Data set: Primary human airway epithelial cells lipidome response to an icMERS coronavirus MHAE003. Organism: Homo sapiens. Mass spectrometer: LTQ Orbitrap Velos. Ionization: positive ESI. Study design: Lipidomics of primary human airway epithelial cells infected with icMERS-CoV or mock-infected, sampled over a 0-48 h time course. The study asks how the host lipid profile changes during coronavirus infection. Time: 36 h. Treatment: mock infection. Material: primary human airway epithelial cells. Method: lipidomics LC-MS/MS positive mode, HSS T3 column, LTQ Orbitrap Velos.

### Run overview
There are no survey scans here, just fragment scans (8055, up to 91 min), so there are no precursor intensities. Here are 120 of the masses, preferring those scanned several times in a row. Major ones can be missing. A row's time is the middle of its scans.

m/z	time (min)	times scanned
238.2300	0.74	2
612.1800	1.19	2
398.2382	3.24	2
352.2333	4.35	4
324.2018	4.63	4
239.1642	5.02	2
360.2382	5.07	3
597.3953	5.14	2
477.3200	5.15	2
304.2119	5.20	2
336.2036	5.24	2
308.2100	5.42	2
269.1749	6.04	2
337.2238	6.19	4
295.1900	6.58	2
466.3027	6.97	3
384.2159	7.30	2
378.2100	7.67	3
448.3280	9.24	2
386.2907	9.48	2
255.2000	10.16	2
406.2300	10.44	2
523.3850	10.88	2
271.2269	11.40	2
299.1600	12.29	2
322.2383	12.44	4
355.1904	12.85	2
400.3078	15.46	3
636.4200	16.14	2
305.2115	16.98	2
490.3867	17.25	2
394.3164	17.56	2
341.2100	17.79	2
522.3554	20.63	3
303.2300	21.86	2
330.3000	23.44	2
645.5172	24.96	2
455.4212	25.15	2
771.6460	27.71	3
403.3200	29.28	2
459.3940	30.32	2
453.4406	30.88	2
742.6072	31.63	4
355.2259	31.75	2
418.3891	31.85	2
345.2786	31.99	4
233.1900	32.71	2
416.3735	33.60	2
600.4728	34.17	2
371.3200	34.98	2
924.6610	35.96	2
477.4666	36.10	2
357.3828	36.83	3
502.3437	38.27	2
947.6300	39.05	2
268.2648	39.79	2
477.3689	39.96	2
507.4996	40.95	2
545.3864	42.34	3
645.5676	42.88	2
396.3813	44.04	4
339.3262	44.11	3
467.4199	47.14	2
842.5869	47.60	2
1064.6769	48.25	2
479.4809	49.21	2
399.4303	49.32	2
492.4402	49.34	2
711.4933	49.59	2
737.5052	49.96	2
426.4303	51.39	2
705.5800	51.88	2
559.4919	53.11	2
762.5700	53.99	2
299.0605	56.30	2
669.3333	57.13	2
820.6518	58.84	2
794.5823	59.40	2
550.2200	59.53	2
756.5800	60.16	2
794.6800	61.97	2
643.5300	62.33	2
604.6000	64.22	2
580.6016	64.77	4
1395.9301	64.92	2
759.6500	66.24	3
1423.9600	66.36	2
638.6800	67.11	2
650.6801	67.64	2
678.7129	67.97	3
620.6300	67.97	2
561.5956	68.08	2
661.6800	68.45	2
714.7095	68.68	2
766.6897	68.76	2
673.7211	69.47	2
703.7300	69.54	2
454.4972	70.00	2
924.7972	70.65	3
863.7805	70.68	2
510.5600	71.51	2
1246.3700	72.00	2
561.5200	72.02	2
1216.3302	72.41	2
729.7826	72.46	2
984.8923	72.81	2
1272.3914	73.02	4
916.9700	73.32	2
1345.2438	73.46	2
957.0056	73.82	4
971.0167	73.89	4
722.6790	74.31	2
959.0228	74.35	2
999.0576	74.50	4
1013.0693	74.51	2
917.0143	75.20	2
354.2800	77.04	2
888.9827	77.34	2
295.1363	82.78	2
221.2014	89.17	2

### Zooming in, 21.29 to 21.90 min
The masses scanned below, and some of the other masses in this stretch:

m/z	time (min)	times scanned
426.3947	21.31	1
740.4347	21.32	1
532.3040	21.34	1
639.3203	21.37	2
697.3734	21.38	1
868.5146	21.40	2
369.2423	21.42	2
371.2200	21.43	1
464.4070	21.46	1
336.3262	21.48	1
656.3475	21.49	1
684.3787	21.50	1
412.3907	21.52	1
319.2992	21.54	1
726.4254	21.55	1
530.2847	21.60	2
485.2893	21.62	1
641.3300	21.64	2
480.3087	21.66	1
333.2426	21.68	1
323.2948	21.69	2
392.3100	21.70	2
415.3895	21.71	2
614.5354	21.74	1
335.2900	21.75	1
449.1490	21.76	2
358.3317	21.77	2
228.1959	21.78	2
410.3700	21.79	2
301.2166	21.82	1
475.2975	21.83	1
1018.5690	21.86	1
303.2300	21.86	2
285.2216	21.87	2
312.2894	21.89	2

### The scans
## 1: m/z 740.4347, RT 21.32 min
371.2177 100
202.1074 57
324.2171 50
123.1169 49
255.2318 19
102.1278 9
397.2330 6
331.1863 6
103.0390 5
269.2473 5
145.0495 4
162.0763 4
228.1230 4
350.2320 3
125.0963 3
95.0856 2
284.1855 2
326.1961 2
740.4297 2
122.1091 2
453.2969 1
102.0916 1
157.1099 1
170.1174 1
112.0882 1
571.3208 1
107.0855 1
Fragments with one fitting formula: 123.1169 C9H15+, 103.0390 C4H7O3+, 102.1278 C6H16N+. Candidate ion formulas, none certain: C35H67NO13P+ 0.09.

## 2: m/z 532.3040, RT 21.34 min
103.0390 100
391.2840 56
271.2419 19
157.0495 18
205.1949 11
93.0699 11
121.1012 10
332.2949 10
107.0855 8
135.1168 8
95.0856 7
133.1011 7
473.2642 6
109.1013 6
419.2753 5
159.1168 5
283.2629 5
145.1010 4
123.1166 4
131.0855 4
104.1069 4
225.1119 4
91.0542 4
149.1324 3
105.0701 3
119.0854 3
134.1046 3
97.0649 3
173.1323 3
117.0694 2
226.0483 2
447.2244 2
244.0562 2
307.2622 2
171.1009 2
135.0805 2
Losses from the precursor: C2H8NO4P to 391.2840. Fragment formulas: 391.2840 C24H39O4+, 271.2419 C20H31+, 205.1949 C15H25+, 157.0495 C7H9O4+, 103.0390 C4H7O3+, 93.0699 C7H9+. Best ion formula, uncertain: C26H47NO8P+. Class: Glycerophospholipids.

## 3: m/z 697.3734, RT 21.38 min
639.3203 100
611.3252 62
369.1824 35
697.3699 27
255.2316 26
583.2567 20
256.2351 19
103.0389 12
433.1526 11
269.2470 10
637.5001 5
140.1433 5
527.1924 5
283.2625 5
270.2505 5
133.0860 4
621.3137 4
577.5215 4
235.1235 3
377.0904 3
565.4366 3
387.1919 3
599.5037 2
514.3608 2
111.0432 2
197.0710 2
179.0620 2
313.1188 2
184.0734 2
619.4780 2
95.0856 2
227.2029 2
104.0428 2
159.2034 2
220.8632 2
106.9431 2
Fragments with one fitting formula: 140.1433 C9H18N+, 103.0389 C4H7O3+.

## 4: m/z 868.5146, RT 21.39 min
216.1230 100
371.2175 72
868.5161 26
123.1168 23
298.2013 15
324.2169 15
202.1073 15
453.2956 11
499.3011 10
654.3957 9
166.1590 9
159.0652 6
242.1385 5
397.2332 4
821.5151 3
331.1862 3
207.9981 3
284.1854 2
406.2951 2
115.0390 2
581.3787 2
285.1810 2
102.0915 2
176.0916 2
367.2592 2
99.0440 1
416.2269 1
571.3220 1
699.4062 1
Fragments with one fitting formula: 166.1590 C11H20N+, 123.1168 C9H15+.

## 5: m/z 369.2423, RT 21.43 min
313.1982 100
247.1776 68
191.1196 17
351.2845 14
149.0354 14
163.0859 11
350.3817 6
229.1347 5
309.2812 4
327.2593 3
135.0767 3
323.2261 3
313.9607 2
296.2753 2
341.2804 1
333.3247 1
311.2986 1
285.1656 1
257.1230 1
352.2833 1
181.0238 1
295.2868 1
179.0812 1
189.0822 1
The ion is C24H33O3+. This scan alone may not settle the call. Some main peaks are unassigned, so the spectrum may be mixed.

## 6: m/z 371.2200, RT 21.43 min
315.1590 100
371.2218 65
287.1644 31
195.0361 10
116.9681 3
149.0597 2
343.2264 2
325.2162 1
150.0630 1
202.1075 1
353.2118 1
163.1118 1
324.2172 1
Losses from the precursor: C4H8 to 315.1590. Assigned ions: 315.1590 C19H23O4+, 287.1644 C18H23O3+. Best ion formula, uncertain: C23H31O4+.

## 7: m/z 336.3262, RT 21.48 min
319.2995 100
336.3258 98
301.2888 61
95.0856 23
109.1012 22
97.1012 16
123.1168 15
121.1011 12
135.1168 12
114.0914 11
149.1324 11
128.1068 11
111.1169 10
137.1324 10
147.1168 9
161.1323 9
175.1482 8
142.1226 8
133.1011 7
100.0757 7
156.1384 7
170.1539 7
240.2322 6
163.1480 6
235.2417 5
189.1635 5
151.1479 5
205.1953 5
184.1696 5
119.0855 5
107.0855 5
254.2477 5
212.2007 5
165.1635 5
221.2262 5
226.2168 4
Losses from the precursor: NH3 to 319.2995, H2O + NH3 to 301.2888. Assigned ions: 319.2995 C22H39O+, 301.2888 C22H37+, 123.1168 C9H15+, 109.1012 C8H13+, 97.1012 C7H13+, 95.0856 C7H11+. The ion is C22H42NO+.

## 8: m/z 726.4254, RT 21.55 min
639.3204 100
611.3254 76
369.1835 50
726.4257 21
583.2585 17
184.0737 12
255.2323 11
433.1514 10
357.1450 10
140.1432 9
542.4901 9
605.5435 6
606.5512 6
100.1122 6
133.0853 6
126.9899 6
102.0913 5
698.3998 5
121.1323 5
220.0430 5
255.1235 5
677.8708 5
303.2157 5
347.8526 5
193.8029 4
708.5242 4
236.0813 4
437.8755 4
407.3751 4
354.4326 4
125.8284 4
Fragments with one fitting formula: 140.1432 C9H18N+, 100.1122 C6H14N+.

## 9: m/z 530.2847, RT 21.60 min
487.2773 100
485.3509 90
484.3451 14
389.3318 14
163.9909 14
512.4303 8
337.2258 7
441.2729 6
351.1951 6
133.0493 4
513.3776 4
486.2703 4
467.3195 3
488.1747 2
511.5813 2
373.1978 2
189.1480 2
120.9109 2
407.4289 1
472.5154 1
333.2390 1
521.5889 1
Losses from the precursor: HNCO to 487.2773. The ion is C24H46NNaO8P+. This scan alone may not settle the call. Some main peaks are unassigned, so the spectrum may be mixed.

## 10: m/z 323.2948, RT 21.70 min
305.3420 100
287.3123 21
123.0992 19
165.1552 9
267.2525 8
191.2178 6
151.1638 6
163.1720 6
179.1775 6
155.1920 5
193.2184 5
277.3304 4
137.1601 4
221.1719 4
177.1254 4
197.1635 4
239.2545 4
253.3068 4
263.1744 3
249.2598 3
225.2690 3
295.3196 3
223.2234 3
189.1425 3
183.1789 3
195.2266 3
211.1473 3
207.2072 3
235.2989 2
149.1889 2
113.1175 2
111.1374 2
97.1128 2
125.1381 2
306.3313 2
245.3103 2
Best ion formula, uncertain: C21H39O2+. This scan alone may not settle the call. Some main peaks are unassigned, so the spectrum may be mixed.

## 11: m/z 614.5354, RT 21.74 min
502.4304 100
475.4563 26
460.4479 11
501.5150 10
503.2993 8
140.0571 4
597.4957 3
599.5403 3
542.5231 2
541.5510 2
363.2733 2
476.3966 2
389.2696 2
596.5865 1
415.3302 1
Reads as inorganic or metal-containing ion. This scan alone may not settle the call.

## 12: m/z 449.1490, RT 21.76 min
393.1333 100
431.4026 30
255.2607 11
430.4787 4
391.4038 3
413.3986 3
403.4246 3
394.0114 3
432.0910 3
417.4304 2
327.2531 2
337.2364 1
Best ion formula, uncertain: C19H31O8P2+. This scan alone may not settle the call. Some main peaks are unassigned, so the spectrum may be mixed.

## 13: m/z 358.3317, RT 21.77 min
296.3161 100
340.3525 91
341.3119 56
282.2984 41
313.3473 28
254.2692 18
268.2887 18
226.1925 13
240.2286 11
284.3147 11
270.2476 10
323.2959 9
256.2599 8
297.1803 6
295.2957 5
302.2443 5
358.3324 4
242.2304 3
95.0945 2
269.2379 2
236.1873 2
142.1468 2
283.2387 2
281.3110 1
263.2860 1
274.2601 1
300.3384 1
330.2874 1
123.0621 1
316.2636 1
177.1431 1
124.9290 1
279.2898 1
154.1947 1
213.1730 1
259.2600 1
Best ion formula, uncertain: C21H44NO3+. This scan alone may not settle the call. Some main peaks are unassigned, so the spectrum may be mixed.

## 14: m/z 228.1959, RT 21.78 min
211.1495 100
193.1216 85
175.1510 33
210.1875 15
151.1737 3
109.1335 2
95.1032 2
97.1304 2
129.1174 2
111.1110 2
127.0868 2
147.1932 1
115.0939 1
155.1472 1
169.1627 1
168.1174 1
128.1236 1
Best ion formula, uncertain: C13H26NO2+. Some main peaks are unassigned, so the spectrum may be mixed.

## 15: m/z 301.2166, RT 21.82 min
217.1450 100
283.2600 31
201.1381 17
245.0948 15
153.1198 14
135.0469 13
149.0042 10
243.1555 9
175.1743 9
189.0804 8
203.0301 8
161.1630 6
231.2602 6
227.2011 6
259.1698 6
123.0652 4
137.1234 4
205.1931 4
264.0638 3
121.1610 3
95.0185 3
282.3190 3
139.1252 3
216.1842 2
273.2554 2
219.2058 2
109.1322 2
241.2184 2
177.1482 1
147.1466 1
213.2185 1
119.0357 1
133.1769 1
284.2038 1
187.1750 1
The ion is C20H29O2+. This scan alone may not settle the call. Some main peaks are unassigned, so the spectrum may be mixed.

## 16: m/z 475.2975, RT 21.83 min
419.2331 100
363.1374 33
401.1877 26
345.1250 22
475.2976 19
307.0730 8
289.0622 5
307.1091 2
[M+H]+ of C28H43O4P; best candidate, uncertain: bis(2,4-ditert-butylphenyl) hydrogen phosphate, CC(C)(C)c1ccc(OP(=O)(O)Oc2ccc(C(C)(C)C)cc2C(C)(C)C)c(C(C)(C)C)c1. This scan alone may not settle the call.
Possible structures for C28H43O4P [M+H]+ (probability):
- bis(2,4-ditert-butylphenyl) hydrogen phosphate, CC(C)(C)c1ccc(OP(=O)(O)Oc2ccc(C(C)(C)C)cc2C(C)(C)C)c(C(C)(C)C)c1, p=0.59
- other, p=0.41

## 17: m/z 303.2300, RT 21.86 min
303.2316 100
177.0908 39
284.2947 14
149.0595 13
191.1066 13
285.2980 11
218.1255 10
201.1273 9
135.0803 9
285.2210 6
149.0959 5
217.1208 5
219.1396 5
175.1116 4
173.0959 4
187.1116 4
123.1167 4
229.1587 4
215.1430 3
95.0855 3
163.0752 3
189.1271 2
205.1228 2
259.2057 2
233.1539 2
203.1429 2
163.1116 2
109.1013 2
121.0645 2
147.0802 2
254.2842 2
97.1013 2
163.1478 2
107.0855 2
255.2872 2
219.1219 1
Losses from the precursor: H2O to 285.2210. Fragments: 201.1273 C14H17O+, 191.1066 C12H15O2+, 177.0908 C11H13O2+, 149.0595 C9H9O2+. Best ion formula, uncertain: C20H31O2+.

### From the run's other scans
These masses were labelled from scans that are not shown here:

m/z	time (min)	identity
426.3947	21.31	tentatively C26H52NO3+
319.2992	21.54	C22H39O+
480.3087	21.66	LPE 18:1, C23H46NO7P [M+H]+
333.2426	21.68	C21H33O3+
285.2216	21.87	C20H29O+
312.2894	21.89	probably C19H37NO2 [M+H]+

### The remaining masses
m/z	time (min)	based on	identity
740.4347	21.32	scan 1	unknown
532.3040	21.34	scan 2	tentatively C26H47NO8P+
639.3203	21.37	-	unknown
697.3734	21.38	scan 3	unknown
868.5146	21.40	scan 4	unknown
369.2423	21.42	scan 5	probably C24H33O3+ (the spectrum may be mixed)
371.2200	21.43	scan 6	tentatively C23H31O4+
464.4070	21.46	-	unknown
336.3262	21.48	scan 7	C22H42NO+
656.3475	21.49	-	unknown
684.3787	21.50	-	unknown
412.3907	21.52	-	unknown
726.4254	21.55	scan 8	unknown
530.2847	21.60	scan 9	probably C24H46NNaO8P+ (the spectrum may be mixed)
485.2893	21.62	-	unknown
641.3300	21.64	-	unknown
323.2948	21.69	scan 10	tentatively C21H39O2+ (the spectrum may be mixed)
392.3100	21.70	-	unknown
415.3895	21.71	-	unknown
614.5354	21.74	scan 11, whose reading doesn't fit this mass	unknown
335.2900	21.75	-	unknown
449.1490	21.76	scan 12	tentatively C19H31O8P2+ (the spectrum may be mixed)
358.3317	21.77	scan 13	tentatively C21H44NO3+ (the spectrum may be mixed)
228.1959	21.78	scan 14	tentatively C13H26NO2+ (the spectrum may be mixed)
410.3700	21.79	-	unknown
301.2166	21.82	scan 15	probably C20H29O2+ (the spectrum may be mixed)
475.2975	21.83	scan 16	tentatively bis(2,4-ditert-butylphenyl) hydrogen phosphate, C28H43O4P [M+H]+, usually a lab contaminant
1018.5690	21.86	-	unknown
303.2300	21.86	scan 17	tentatively C20H31O2+